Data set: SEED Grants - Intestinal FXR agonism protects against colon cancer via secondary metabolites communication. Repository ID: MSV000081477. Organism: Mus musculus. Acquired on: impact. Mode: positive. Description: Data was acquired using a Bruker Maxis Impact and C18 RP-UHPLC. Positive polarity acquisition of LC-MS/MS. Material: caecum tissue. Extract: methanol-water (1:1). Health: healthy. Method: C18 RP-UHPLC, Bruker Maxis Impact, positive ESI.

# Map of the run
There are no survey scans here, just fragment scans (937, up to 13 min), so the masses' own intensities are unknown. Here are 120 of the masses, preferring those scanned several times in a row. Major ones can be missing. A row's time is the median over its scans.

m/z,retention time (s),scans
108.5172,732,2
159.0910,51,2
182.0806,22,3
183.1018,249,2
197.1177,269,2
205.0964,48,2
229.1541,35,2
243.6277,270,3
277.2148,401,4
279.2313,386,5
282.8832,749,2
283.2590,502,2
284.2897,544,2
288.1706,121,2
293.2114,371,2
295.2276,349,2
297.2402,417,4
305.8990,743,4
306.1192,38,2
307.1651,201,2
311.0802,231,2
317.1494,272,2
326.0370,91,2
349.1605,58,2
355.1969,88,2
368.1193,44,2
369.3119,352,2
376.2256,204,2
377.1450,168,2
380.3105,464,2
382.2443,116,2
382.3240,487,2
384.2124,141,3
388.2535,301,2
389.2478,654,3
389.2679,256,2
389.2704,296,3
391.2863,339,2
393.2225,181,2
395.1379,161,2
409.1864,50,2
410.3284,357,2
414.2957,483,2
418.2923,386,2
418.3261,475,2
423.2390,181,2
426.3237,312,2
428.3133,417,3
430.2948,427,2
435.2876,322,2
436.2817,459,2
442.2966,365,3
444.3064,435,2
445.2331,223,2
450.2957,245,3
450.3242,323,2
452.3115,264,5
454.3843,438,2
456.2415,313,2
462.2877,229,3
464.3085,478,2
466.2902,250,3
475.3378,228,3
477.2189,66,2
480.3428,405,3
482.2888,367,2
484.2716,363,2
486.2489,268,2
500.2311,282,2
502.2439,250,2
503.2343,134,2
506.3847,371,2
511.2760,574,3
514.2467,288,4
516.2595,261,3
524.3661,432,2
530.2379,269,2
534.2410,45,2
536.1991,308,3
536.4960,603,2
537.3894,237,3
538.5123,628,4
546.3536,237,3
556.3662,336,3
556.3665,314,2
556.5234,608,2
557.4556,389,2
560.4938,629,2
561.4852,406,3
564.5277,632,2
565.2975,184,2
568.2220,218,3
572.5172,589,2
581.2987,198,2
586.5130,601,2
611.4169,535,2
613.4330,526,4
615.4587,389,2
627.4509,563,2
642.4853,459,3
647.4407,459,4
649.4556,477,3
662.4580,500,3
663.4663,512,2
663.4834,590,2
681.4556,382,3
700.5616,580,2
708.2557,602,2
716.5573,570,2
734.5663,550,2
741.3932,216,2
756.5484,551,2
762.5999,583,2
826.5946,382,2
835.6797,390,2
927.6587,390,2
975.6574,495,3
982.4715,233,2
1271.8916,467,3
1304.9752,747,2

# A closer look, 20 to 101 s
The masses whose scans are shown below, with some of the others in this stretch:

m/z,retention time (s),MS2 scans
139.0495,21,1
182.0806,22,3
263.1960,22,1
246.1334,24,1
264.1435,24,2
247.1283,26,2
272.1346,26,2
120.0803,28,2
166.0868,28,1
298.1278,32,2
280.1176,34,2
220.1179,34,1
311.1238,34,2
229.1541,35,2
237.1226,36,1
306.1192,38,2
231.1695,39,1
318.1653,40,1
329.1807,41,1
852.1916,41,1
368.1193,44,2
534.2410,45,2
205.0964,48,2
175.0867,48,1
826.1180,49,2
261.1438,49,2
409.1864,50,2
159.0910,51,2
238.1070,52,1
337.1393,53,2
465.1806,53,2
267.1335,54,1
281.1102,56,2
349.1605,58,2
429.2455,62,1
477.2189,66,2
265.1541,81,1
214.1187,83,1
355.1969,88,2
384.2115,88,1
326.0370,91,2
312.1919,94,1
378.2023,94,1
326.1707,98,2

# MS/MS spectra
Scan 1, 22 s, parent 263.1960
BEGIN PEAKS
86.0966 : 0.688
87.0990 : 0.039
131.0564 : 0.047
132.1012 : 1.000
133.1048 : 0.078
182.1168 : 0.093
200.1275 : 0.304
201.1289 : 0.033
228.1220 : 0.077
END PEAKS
Composition C12H27N2O4+; not identified further. Estimated probability 1.00. Class: Carboxylic acids and derivatives.
Peak formulas, by exact mass:
  200.1275 = C10H18NO3+
  182.1168 = C10H16NO2+
  132.1012 = C6H14NO2+
  86.0966 = C5H12N+

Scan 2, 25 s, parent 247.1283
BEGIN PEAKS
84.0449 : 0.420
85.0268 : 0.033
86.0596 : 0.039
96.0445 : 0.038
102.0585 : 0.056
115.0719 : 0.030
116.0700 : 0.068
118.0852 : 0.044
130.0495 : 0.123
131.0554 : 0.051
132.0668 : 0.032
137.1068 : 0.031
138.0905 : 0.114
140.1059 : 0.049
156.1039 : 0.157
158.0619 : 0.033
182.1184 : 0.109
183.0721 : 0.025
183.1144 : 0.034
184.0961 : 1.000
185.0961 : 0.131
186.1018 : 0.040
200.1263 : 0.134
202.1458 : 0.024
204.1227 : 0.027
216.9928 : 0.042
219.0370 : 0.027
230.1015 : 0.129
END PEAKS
[M+H]+ of C10H18N2O5; best candidate, uncertain: gamma-glutamylvaline, CC(C)C(NC(=O)CCC(N)C(=O)O)C(=O)O. Estimated probability 0.50. Class: Carboxylic acids and derivatives.
Peak formulas, by exact mass:
  230.1015 = C10H16NO5+ (loss of NH3)
  184.0961 = C9H14NO3+ (loss of CH5NO2)
  140.1059 = C8H14NO+
  138.0905 = C8H12NO+
  130.0495 = C5H8NO3+
  118.0852 = C5H12NO2+
  116.0700 = C5H10NO2+
  84.0449 = C4H6NO+
Possible structures for C10H18N2O5 [M+H]+ (probability):
  gamma-glutamylvaline, CC(C)C(NC(=O)CCC(N)C(=O)O)C(=O)O 0.50
  2-amino-5-[[(1S)-1-carboxybutyl]amino]-5-oxopentanoic acid, CCCC(NC(=O)CCC(N)C(=O)O)C(=O)O 0.04
  H-glu-val-oh, CC(C)C(NC(=O)C(N)CCC(=O)O)C(=O)O 0.03
  not listed 0.43

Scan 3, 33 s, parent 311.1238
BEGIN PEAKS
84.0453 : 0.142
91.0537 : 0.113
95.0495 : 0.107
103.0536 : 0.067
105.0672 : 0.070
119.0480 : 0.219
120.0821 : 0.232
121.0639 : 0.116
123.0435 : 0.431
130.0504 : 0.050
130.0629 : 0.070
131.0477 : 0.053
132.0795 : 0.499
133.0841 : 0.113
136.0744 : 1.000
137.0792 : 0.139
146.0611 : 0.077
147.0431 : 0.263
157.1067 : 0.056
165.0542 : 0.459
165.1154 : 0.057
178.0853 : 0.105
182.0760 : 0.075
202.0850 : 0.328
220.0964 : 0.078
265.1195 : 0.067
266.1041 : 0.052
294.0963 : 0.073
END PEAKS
[M+H]+ of C14H18N2O6, probably Glutamyltyrosine, NC(CCC(=O)NC(Cc1ccc(O)cc1)C(=O)O)C(=O)O. Estimated probability 0.89. Class: Carboxylic acids and derivatives.
Peak formulas, by exact mass:
  294.0963 = C14H16NO6+ (loss of NH3)
  266.1041 = C13H16NO5+ (loss of CH3NO)
  265.1195 = C13H17N2O4+ (loss of CH2O2)
  220.0964 = C12H14NO3+ (loss of C2H5NO3)
  202.0850 = C12H12NO2+
  178.0853 = C10H12NO2+
  165.0542 = C9H9O3+ (piece *C(Cc1ccc(O)cc1)C(=O)O)
  147.0431 = C9H7O2+
  146.0611 = C9H8NO+
  136.0744 = C8H10NO+ tyrosine immonium
  132.0795 = C9H10N+
  131.0477 = C9H7O+
  130.0504 = C5H8NO3+ (piece *C(=O)CCC(N)C(=O)O)
  123.0435 = C7H7O2+
  121.0639 = C8H9O+
  120.0821 = C8H10N+ phenylalanine immonium
  119.0480 = C8H7O+
  105.0672 = C3H9N2O2+
  103.0536 = C8H7+
  95.0495 = C6H7O+ (piece *c1ccc(O)cc1)
  91.0537 = C7H7+ benzyl/tropylium
  84.0453 = C4H6NO+
Possible structures for C14H18N2O6 [M+H]+ (probability):
  Glutamyltyrosine, NC(CCC(=O)NC(Cc1ccc(O)cc1)C(=O)O)C(=O)O 0.89
  not listed 0.11

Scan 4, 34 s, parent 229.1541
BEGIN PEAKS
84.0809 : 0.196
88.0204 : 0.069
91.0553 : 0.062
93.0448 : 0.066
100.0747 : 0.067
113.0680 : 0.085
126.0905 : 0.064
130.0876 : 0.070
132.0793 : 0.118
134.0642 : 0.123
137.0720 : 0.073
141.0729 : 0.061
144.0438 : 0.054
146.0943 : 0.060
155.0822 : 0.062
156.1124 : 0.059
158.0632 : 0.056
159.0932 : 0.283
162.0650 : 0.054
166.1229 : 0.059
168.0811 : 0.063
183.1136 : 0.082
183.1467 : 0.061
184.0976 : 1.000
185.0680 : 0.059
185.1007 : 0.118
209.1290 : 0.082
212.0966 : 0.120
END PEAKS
Ion formula probably C11H21N2O3+. This scan alone may not settle the call. Estimated probability 0.81.
Peak formulas, by exact mass:
  184.0976 = C9H14NO3+ (loss of C2H7N)
  183.1467 = C10H19N2O+ (loss of CH2O2)
  183.1136 = C9H15N2O2+ (loss of C2H6O)
  166.1229 = C10H16NO+ (loss of CH5NO2)
  159.0932 = C10H11N2+
  155.0822 = C7H11N2O2+ (loss of C4H10O)
  132.0793 = C9H10N+
  130.0876 = C6H12NO2+ (loss of C5H9NO)
  126.0905 = C7H12NO+
  100.0747 = C5H10NO+
  93.0448 = C5H5N2+
  91.0553 = C7H7+
  84.0809 = C5H10N+

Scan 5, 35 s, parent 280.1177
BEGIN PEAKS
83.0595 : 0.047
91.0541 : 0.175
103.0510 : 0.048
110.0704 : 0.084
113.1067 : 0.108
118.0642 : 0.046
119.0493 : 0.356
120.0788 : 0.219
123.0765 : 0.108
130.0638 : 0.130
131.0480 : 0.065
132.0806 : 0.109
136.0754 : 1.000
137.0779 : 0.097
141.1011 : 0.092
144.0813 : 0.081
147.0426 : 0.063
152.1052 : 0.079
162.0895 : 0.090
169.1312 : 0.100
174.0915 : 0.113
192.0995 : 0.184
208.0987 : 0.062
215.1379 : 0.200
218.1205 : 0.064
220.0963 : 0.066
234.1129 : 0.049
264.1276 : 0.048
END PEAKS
Ion C14H18NO5+, likely [M+H]+ of C14H17NO5; structure open. Estimated probability 0.77.
Peak formulas, by exact mass:
  234.1129 = C13H16NO3+ (loss of CH2O2)
  220.0963 = C12H14NO3+ (loss of C2H4O2)
  208.0987 = C11H14NO3+ (loss of C3H4O2)
  174.0915 = C11H12NO+
  162.0895 = C10H12NO+
  152.1052 = C9H14NO+
  147.0426 = C9H7O2+
  144.0813 = C10H10N+
  136.0754 = C8H10NO+
  132.0806 = C9H10N+
  131.0480 = C9H7O+
  130.0638 = C9H8N+
  120.0788 = C8H10N+
  119.0493 = C8H7O+
  118.0642 = C8H8N+
  91.0541 = C7H7+

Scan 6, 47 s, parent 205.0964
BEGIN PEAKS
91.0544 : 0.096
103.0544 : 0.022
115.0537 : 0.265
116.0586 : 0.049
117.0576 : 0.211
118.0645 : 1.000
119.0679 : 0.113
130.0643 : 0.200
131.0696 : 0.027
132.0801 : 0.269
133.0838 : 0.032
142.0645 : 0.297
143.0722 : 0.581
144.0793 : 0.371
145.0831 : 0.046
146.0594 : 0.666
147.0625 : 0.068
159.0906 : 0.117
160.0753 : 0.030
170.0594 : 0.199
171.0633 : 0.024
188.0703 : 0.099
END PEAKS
[M+H]+ of C11H12N2O2, probably Tryptophan, NC(Cc1c[nH]c2ccccc12)C(=O)O. Estimated probability 0.72. Class: Indoles and derivatives.
Peak formulas, by exact mass:
  188.0703 = C11H10NO2+ (loss of NH3)
  170.0594 = C11H8NO+ (loss of H2O + NH3)
  159.0906 = C10H11N2+ tryptophan immonium
  146.0594 = C9H8NO+ (loss of C2H5NO)
  144.0793 = C10H10N+ (loss of CH3NO2)
  142.0645 = C10H8N+ (loss of CH5NO2)
  132.0801 = C9H10N+ (piece *Cc1c[nH]c2ccccc12)
  130.0643 = C9H8N+ indolylmethyl (quinolinium)
  118.0645 = C8H8N+ (piece *c1c[nH]c2ccccc12)
  115.0537 = C9H7+ (loss of C2H6N2O2)
  91.0544 = C7H7+
Possible structures for C11H12N2O2 [M+H]+ (probability):
  Tryptophan, NC(Cc1c[nH]c2ccccc12)C(=O)O 0.72
  not listed 0.28

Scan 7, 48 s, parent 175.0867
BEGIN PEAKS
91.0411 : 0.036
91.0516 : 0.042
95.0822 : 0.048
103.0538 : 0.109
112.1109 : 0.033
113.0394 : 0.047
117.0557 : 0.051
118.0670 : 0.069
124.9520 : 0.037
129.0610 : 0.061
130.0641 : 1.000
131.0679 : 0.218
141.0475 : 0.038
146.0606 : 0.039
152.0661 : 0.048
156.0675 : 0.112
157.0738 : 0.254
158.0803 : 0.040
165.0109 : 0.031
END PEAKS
Ion C10H11N2O+, likely [M+H]+ of C10H10N2O; structure open. Estimated probability 0.97.
Peak formulas, by exact mass:
  157.0738 = C10H9N2+ (loss of H2O)
  130.0641 = C9H8N+ (loss of CH3NO)
  113.0394 = C9H5+ (loss of CH6N2O)
  103.0538 = C8H7+ (loss of C2H4N2O)
Possible structures for C10H10N2O [M+H]+ (probability):
  2-amino-1-(1H-indol-3-yl)ethanone, NCC(=O)c1c[nH]c2ccccc12 0.16
  not listed 0.84

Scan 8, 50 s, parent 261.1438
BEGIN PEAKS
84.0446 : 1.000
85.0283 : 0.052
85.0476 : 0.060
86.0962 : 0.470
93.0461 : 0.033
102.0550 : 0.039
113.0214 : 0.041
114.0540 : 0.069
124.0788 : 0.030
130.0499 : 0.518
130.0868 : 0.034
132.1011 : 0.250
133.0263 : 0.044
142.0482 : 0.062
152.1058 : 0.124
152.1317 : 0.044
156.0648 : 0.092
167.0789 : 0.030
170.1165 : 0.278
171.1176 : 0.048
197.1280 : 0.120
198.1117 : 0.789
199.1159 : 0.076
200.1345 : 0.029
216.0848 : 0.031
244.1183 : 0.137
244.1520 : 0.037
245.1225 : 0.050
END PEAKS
Likely gamma-Glutamylleucine, CC(C)CC(NC(=O)CCC(N)C(=O)O)C(=O)O or a close isomer (C11H20N2O5, [M+H]+). Estimated probability 0.88. Class: Carboxylic acids and derivatives.
Peak formulas, by exact mass:
  244.1183 = C11H18NO5+ (loss of NH3)
  198.1117 = C10H16NO3+ (loss of CH5NO2)
  197.1280 = C10H17N2O2+ (loss of CH2O2 + H2O)
  170.1165 = C9H16NO2+ (loss of C2H5NO3)
  156.0648 = C7H10NO3+
  152.1058 = C9H14NO+
  142.0482 = C6H8NO3+
  133.0263 = C8H5O2+
  132.1011 = C6H14NO2+
  130.0499 = C5H8NO3+
  114.0540 = C5H8NO2+
  113.0214 = C5H5O3+
  86.0962 = C5H12N+
  85.0283 = C4H5O2+
  84.0446 = C4H6NO+
Possible structures for C11H20N2O5 [M+H]+ (probability):
  gamma-Glutamylleucine, CC(C)CC(NC(=O)CCC(N)C(=O)O)C(=O)O 0.46
  gamma-Glu-Ile, CCC(C)C(NC(=O)CCC(N)C(=O)O)C(=O)O 0.05
  CC(C)CC(NC(CCC(N)=O)C(=O)O)C(=O)O 0.04
  Glu-Leu, CC(C)CC(NC(=O)C(N)CCC(=O)O)C(=O)O 0.03
  not listed 0.42

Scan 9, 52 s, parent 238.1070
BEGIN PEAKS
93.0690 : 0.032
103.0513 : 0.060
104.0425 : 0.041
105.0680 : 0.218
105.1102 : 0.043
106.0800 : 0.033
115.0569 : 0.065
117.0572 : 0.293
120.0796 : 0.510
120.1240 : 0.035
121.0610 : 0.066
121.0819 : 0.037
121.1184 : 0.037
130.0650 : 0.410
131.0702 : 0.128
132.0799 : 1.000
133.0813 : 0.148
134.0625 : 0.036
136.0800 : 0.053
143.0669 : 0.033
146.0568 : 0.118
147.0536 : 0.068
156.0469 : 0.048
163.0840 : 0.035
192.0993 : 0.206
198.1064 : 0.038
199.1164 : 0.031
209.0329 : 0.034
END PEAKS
Ion C12H16NO4+, likely [M+H]+ of C12H15NO4; structure open. Estimated probability 0.94.
Peak formulas, by exact mass:
  192.0993 = C11H14NO2+ (loss of CH2O2)
  132.0799 = C9H10N+
  130.0650 = C9H8N+
  120.0796 = C8H10N+
  105.0680 = C8H9+
Possible structures for C12H15NO4 [M+H]+ (probability):
  2-[(2-methoxyacetyl)amino]-3-phenylpropanoic acid, COCC(=O)NC(Cc1ccccc1)C(=O)O 0.13
  N-lactoyl-phenylalanine, CC(O)C(=O)NC(Cc1ccccc1)C(=O)O 0.06
  not listed 0.81

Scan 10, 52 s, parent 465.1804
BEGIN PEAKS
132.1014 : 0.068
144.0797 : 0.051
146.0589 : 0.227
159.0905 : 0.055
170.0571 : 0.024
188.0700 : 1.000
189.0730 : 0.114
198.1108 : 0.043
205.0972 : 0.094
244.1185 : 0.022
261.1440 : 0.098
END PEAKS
Ion formula probably C21H29N4O6S+. Estimated probability 0.61.
Peak formulas, by exact mass:
  205.0972 = C11H13N2O2+
  188.0700 = C11H10NO2+
  159.0905 = C10H11N2+
  146.0589 = C9H8NO+
  144.0797 = C10H10N+
  132.1014 = C6H14NO2+
Possible structures for C21H28N4O6S [M+H]+ (probability):
  CSCCC(NC(=O)C(N)CCC(=O)O)C(=O)NC(Cc1c[nH]c2ccccc12)C(=O)O 0.15
  CSCCC(N)C(=O)NC(CCC(=O)O)C(=O)NC(Cc1c[nH]c2ccccc12)C(=O)O 0.10
  not listed 0.75

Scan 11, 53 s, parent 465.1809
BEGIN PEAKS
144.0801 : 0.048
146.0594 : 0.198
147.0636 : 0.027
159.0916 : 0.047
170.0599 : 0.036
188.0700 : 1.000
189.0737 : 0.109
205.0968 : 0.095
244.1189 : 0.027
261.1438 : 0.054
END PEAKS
Ion formula probably C21H29N4O6S+. Estimated probability 0.61.
Peak formulas, by exact mass:
  205.0968 = C11H13N2O2+
  188.0700 = C11H10NO2+
  159.0916 = C10H11N2+
  146.0594 = C9H8NO+
  144.0801 = C10H10N+
Possible structures for C21H28N4O6S [M+H]+ (probability):
  CSCCC(NC(=O)C(N)CCC(=O)O)C(=O)NC(Cc1c[nH]c2ccccc12)C(=O)O 0.15
  CSCCC(N)C(=O)NC(CCC(=O)O)C(=O)NC(Cc1c[nH]c2ccccc12)C(=O)O 0.10
  not listed 0.75

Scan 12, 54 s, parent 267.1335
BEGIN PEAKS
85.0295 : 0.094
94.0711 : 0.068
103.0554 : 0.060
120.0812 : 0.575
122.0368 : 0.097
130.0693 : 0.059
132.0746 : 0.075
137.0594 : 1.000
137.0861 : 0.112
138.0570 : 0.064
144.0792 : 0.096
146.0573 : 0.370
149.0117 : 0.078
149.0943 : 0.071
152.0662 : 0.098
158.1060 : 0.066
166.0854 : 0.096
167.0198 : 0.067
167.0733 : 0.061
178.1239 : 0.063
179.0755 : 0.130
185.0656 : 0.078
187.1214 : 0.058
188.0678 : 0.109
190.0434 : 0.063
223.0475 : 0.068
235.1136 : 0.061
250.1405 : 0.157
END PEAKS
Ion formula probably C13H19N2O4+. This scan alone may not settle the call. Estimated probability 0.72.
Peak formulas, by exact mass:
  187.1214 = C12H15N2+ (loss of CH4O4)
  178.1239 = C11H16NO+ (loss of C2H3NO3)
  166.0854 = C9H12NO2+
  149.0943 = C10H13O+
  144.0792 = C10H10N+
  137.0594 = C8H9O2+
  120.0812 = C8H10N+
  103.0554 = C8H7+
  85.0295 = C4H5O2+

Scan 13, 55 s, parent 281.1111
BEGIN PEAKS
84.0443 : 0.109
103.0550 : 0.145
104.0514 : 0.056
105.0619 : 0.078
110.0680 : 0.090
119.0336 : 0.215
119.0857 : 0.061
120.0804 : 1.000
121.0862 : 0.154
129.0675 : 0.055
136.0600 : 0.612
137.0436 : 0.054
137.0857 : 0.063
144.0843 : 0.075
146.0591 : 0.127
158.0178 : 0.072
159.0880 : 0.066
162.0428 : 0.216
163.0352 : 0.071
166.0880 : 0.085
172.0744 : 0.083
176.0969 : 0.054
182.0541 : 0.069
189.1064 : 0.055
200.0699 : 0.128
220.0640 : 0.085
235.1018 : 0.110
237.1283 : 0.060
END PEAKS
Ion formula probably C13H17N2O5+. Estimated probability 0.56.
Peak formulas, by exact mass:
  200.0699 = C12H10NO2+
  172.0744 = C11H10NO+
  163.0352 = C4H7N2O5+
  146.0591 = C9H8NO+
  137.0436 = C4H9O5+
  136.0600 = C4H10NO4+
  120.0804 = C8H10N+
  119.0857 = C9H11+
  119.0336 = C4H7O4+
  103.0550 = C8H7+
  84.0443 = C4H6NO+
Possible structures for C13H16N2O5 [M+H]+ (probability):
  H-phe-asp-oh, NC(Cc1ccccc1)C(=O)NC(CC(=O)O)C(=O)O 0.07
  Asp-Phe, NC(CC(=O)O)C(=O)NC(Cc1ccccc1)C(=O)O 0.06
  beta-aspartyl-phenylalanine, NC(CC(=O)NC(Cc1ccccc1)C(=O)O)C(=O)O 0.05
  O=C(O)NCCC(=O)NC(Cc1ccccc1)C(=O)O (in silico) 0.04
  not listed 0.78

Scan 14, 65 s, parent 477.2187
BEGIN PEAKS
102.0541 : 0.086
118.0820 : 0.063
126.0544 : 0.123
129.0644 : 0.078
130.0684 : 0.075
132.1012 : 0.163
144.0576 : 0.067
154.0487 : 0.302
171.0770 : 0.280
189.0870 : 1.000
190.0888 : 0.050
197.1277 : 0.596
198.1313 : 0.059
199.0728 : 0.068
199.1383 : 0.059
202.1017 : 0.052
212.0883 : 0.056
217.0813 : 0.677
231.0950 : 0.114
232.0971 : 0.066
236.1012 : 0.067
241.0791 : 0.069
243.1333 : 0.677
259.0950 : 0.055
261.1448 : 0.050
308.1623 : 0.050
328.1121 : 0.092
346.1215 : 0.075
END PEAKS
Ion C19H33N4O10+, likely [M+H]+ of C19H32N4O10; structure open. This scan alone may not settle the call. Estimated probability 0.86.
Peak formulas, by exact mass:
  346.1215 = C13H20N3O8+
  328.1121 = C13H18N3O7+
  261.1448 = C11H21N2O5+
  243.1333 = C11H19N2O4+
  236.1012 = C11H14N3O3+
  232.0971 = C13H14NO3+
  217.0813 = C8H13N2O5+
  212.0883 = C5H14N3O6+
  197.1277 = C10H17N2O2+
  189.0870 = C7H13N2O4+
  171.0770 = C7H11N2O3+
  154.0487 = C7H8NO3+
  132.1012 = C6H14NO2+
  129.0644 = C5H9N2O2+
  126.0544 = C6H8NO2+
  102.0541 = C4H8NO2+

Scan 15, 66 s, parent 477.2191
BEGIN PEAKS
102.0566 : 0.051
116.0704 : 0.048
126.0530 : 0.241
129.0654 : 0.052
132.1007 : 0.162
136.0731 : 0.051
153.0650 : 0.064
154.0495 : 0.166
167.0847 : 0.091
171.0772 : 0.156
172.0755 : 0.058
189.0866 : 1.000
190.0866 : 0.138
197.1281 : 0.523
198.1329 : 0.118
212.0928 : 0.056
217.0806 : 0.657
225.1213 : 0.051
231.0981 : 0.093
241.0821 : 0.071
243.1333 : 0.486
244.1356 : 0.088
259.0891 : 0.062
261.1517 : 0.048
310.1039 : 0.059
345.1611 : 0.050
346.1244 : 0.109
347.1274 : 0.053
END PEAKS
Ion C19H33N4O10+, likely [M+H]+ of C19H32N4O10; structure open. This scan alone may not settle the call. Estimated probability 0.91.
Peak formulas, by exact mass:
  243.1333 = C11H19N2O4+
  241.0821 = C10H13N2O5+
  231.0981 = C9H15N2O5+
  217.0806 = C8H13N2O5+
  212.0928 = C10H14NO4+
  197.1281 = C10H17N2O2+
  190.0866 = C11H12NO2+
  189.0866 = C7H13N2O4+
  172.0755 = C11H10NO+
  171.0772 = C7H11N2O3+
  167.0847 = C13H11+
  154.0495 = C7H8NO3+
  153.0650 = C7H9N2O2+
  132.1007 = C6H14NO2+
  129.0654 = C5H9N2O2+
  116.0704 = C5H10NO2+
  102.0566 = C4H8NO2+

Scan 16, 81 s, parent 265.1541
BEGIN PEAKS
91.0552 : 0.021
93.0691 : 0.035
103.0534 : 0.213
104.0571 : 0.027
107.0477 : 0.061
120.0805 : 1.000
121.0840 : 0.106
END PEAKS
Likely Phenylalanylvaline, CC(C)C(NC(=O)C(N)Cc1ccccc1)C(=O)O or a close isomer (C14H20N2O3, [M+H]+). Estimated probability 0.82. Class: Carboxylic acids and derivatives.
Peak formulas, by exact mass:
  120.0805 = C8H10N+
  107.0477 = C7H7O+
  103.0534 = C8H7+
Possible structures for C14H20N2O3 [M+H]+ (probability):
  Phenylalanylvaline, CC(C)C(NC(=O)C(N)Cc1ccccc1)C(=O)O 0.38
  not listed 0.62

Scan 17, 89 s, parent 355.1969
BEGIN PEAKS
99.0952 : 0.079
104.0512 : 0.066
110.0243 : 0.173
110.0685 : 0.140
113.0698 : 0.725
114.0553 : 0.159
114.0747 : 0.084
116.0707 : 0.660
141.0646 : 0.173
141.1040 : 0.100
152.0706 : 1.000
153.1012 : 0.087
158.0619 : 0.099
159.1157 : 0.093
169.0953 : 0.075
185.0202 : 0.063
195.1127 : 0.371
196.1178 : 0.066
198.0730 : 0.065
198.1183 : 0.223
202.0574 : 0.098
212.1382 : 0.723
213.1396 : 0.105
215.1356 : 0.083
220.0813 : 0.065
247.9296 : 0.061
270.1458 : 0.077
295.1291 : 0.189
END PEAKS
Ion formula probably C16H27N4O5+. Estimated probability 0.63.
Peak formulas, by exact mass:
  295.1291 = C14H19N2O5+ (loss of C2H8N2)
  270.1458 = C12H20N3O4+ (loss of C4H7NO)
  212.1382 = C10H18N3O2+
  195.1127 = C10H15N2O2+
  185.0202 = C6H5N2O5+
  169.0953 = C8H13N2O2+
  159.1157 = C12H15+
  153.1012 = C8H13N2O+
  152.0706 = C8H10NO2+
  141.0646 = C6H9N2O2+
  116.0707 = C5H10NO2+
  114.0553 = C5H8NO2+
  113.0698 = C5H9N2O+
  110.0243 = C5H4NO2+

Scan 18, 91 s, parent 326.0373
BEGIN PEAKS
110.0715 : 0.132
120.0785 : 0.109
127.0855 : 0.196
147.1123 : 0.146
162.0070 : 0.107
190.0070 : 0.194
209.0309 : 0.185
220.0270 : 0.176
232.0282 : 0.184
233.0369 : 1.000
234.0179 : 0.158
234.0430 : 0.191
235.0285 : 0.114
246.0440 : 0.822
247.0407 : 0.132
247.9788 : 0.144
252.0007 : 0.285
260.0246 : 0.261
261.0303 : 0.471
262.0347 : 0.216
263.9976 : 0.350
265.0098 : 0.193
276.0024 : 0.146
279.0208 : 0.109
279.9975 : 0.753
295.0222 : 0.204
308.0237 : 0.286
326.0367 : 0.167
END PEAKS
[M+H]+ of C11H11N5O3S2, probably Urothion, CSc1c(C(O)CO)sc2nc3nc(N)[nH]c(=O)c3nc12. Estimated probability 0.74.
Peak formulas, by exact mass:
  326.0367 = C11H12N5O3S2+ precursor
  308.0237 = C11H10N5O2S2+ (loss of H2O)
  279.9975 = C9H6N5O2S2+ (loss of C2H6O)
  276.0024 = C10H6N5OS2+
  263.9976 = C9H6N5OS2+ (piece *c1sc2nc3nc(N)[nH]c(=O)c3nc2c1SC)
  252.0007 = C8H6N5OS2+ (loss of C3H6O2)
  246.0440 = C10H8N5OS+ (loss of CH4O2S)
  235.0285 = C9H7N4O2S+ (loss of C2H5NOS)
  232.0282 = C9H6N5OS+ (loss of C2H6O2S)
  220.0270 = C8H6N5OS+
  110.0715 = C5H8N3+
Possible structures for C11H11N5O3S2 [M+H]+ (probability):
  Urothion, CSc1c(C(O)CO)sc2nc3nc(N)[nH]c(=O)c3nc12 0.74
  not listed 0.26

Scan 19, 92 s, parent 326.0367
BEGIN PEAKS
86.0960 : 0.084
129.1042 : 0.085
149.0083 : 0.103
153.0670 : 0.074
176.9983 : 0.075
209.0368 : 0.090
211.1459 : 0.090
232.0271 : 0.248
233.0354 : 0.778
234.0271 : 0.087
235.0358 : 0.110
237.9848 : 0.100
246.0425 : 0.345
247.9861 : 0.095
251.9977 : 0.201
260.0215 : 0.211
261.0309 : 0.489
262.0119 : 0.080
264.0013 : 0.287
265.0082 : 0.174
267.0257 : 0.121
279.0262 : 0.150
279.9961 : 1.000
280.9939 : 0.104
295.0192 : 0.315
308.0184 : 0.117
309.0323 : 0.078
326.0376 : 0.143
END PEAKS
[M+H]+ of C11H11N5O3S2, probably Urothion, CSc1c(C(O)CO)sc2nc3nc(N)[nH]c(=O)c3nc12. This scan alone may not settle the call. Estimated probability 0.75.
Peak formulas, by exact mass:
  326.0376 = C11H12N5O3S2+ precursor
  279.9961 = C9H6N5O2S2+ (loss of C2H6O)
  264.0013 = C9H6N5OS2+ (piece *c1sc2nc3nc(N)[nH]c(=O)c3nc2c1SC)
  260.0215 = C10H6N5O2S+
  251.9977 = C8H6N5OS2+ (loss of C3H6O2)
  246.0425 = C10H8N5OS+ (loss of CH4O2S)
  237.9848 = C7H4N5OS2+ (loss of C4H8O2)
  232.0271 = C9H6N5OS+ (loss of C2H6O2S)
  209.0368 = C9H9N2O2S+
  153.0670 = C7H9N2O2+
Possible structures for C11H11N5O3S2 [M+H]+ (probability):
  Urothion, CSc1c(C(O)CO)sc2nc3nc(N)[nH]c(=O)c3nc12 0.75
  not listed 0.25

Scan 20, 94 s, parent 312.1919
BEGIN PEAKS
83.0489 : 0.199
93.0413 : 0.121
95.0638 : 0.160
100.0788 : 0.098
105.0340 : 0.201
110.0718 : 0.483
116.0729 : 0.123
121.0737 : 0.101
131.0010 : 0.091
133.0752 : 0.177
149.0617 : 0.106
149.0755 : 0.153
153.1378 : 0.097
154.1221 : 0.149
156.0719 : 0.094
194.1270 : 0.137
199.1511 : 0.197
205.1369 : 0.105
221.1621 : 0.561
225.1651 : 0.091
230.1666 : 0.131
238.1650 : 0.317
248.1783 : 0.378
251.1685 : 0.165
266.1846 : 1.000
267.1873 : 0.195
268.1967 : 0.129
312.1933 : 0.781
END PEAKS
Ion C15H26N3O4+, likely [M+H]+ of C15H25N3O4; structure open. This scan alone may not settle the call. Estimated probability 0.71.
Peak formulas, by exact mass:
  312.1933 = C15H26N3O4+ precursor
  266.1846 = C14H24N3O2+ (loss of CH2O2)
  248.1783 = C14H22N3O+ (loss of CH2O2 + H2O)
  230.1666 = C14H20N3+
  194.1270 = C10H16N3O+
  154.1221 = C9H16NO+
  153.1378 = C9H17N2+
  133.0752 = C8H9N2+
  110.0718 = C5H8N3+
  105.0340 = C7H5O+
  83.0489 = C5H7O+

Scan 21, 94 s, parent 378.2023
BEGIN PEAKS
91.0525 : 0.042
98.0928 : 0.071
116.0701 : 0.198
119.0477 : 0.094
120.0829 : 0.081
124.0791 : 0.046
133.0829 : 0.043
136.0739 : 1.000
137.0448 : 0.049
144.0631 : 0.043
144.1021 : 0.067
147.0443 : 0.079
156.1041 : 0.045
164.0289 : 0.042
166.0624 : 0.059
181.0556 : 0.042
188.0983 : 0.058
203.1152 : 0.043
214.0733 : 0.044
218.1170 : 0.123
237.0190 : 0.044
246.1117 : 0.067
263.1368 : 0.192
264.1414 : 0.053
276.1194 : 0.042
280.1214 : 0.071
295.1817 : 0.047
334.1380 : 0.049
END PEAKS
Ion C19H28N3O5+, likely [M+H]+ of C19H27N3O5; structure open. This scan alone may not settle the call. Estimated probability 0.77.
Peak formulas, by exact mass:
  334.1380 = C16H20N3O5+ (loss of C3H8)
  276.1194 = C15H18NO4+
  263.1368 = C14H19N2O3+
  246.1117 = C14H16NO3+
  218.1170 = C13H16NO2+
  164.0289 = C3H6N3O5+
  147.0443 = C9H7O2+
  144.1021 = C7H14NO2+
  137.0448 = C4H9O5+
  136.0739 = C8H10NO+
  116.0701 = C5H10NO2+
  91.0525 = C7H7+
Possible structures for C19H27N3O5 [M+H]+ (probability):
  Tyr-Val-Pro, CC(C)C(NC(=O)C(N)Cc1ccc(O)cc1)C(=O)N1CCCC1C(=O)O 0.19
  Val-Tyr-Pro, CC(C)C(N)C(=O)NC(Cc1ccc(O)cc1)C(=O)N1CCCC1C(=O)O 0.10
  not listed 0.71

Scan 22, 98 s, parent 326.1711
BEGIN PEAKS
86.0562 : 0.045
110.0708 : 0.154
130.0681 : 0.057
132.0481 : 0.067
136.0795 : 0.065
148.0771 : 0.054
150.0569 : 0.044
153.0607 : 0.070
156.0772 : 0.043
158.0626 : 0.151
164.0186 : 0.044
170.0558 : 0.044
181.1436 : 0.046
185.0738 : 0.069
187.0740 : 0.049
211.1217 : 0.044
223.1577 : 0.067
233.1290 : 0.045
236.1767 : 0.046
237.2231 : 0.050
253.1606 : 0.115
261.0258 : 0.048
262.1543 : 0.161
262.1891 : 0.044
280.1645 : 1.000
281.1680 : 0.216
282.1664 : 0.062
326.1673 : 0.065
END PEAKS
Ion C15H24N3O5+, likely [M+H]+ of C15H23N3O5; structure open. Estimated probability 0.76. Class: Carboxylic acids and derivatives. This scan alone may not settle the call.
Peak formulas, by exact mass:
  326.1673 = C15H24N3O5+ precursor
  280.1645 = C14H22N3O3+ (loss of CH2O2)
  262.1543 = C14H20N3O2+ (loss of CH2O2 + H2O)
  236.1767 = C13H22N3O+ (loss of C2H2O4)
  233.1290 = C13H17N2O2+ (loss of C2H7NO3)
  211.1217 = C14H15N2+
  187.0740 = C12H11O2+
  170.0558 = C6H8N3O3+
  156.0772 = C6H10N3O2+
  148.0771 = C9H10NO+
  110.0708 = C5H8N3+
Possible structures for C15H23N3O5 [M+H]+ (probability):
  O=C(O)CCCCCCCC(=O)NC(Cc1cnc[nH]1)C(=O)O (in silico) 0.14
  not listed 0.86

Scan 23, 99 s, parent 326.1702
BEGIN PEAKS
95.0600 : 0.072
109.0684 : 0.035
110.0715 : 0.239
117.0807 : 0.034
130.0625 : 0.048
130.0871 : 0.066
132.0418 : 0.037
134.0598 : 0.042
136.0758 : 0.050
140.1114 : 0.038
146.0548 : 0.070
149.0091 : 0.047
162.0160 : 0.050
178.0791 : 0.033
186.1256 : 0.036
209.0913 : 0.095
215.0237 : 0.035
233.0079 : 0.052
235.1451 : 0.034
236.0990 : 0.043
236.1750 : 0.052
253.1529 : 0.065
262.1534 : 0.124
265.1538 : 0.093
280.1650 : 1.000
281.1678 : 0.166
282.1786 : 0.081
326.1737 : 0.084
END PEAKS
Ion formula probably C15H24N3O5+. This scan alone may not settle the call. Estimated probability 0.72.
Peak formulas, by exact mass:
  326.1737 = C15H24N3O5+ precursor
  282.1786 = C14H24N3O3+ (loss of CO2)
  280.1650 = C14H22N3O3+ (loss of CH2O2)
  265.1538 = C14H21N2O3+ (loss of CH3NO2)
  262.1534 = C14H20N3O2+ (loss of CH2O2 + H2O)
  253.1529 = C13H21N2O3+ (loss of C2H3NO2)
  236.1750 = C13H22N3O+ (loss of C2H2O4)
  209.0913 = C10H13N2O3+
  162.0160 = C3H4N3O5+
  146.0548 = C4H8N3O3+
  136.0758 = C8H10NO+
  134.0598 = C8H8NO+
  130.0871 = C6H12NO2+
  110.0715 = C5H8N3+
  95.0600 = C5H7N2+
Possible structures for C15H23N3O5 [M+H]+ (probability):
  O=C(O)CCCCCCCC(=O)NC(Cc1cnc[nH]1)C(=O)O (in silico) 0.13
  not listed 0.87

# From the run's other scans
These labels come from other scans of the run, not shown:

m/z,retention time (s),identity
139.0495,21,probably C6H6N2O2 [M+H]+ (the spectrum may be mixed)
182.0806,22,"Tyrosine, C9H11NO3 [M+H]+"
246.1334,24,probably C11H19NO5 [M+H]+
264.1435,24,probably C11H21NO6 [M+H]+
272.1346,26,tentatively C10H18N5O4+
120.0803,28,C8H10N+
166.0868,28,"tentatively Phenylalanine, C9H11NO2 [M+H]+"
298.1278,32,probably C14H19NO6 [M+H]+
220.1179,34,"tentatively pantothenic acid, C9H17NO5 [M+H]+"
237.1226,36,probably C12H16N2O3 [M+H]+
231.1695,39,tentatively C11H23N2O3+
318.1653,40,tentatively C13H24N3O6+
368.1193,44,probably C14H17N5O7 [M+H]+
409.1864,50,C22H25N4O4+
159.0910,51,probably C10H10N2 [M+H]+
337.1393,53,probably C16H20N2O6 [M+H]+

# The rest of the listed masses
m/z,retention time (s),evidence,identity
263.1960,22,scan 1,C12H27N2O4+
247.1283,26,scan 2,"tentatively gamma-glutamylvaline, C10H18N2O5 [M+H]+"
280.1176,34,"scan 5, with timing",probably [M+H-H2O]+ of the molecule that gives 298.1278 (C14H19NO6)
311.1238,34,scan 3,"likely Glutamyltyrosine, C14H18N2O6 [M+H]+"
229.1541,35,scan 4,tentatively C11H21N2O3+
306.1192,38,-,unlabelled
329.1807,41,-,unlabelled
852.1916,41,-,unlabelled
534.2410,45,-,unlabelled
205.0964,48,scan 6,"likely Tryptophan, C11H12N2O2 [M+H]+"
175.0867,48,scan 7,probably C10H10N2O [M+H]+
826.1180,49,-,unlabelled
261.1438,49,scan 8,"likely gamma-Glutamylleucine or an isomer, C11H20N2O5 [M+H]+"
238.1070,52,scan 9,probably C12H15NO4 [M+H]+
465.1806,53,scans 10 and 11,tentatively C21H29N4O6S+
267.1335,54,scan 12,tentatively C13H19N2O4+
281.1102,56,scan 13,tentatively C13H17N2O5+
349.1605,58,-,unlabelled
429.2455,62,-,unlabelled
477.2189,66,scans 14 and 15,probably C19H32N4O10 [M+H]+
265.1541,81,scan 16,"likely Phenylalanylvaline or an isomer, C14H20N2O3 [M+H]+"
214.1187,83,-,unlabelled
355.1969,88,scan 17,tentatively C16H27N4O5+
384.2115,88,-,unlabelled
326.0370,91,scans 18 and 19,"likely Urothion, C11H11N5O3S2 [M+H]+"
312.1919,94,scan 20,probably C15H25N3O4 [M+H]+
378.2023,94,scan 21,probably C19H27N3O5 [M+H]+
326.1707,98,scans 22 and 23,probably C15H23N3O5 [M+H]+

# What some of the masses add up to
- At 32 s, 2 masses probably come from one molecule, C14H19NO6: 298.1278 [M+H]+ and 280.1176 [M+H-H2O]+.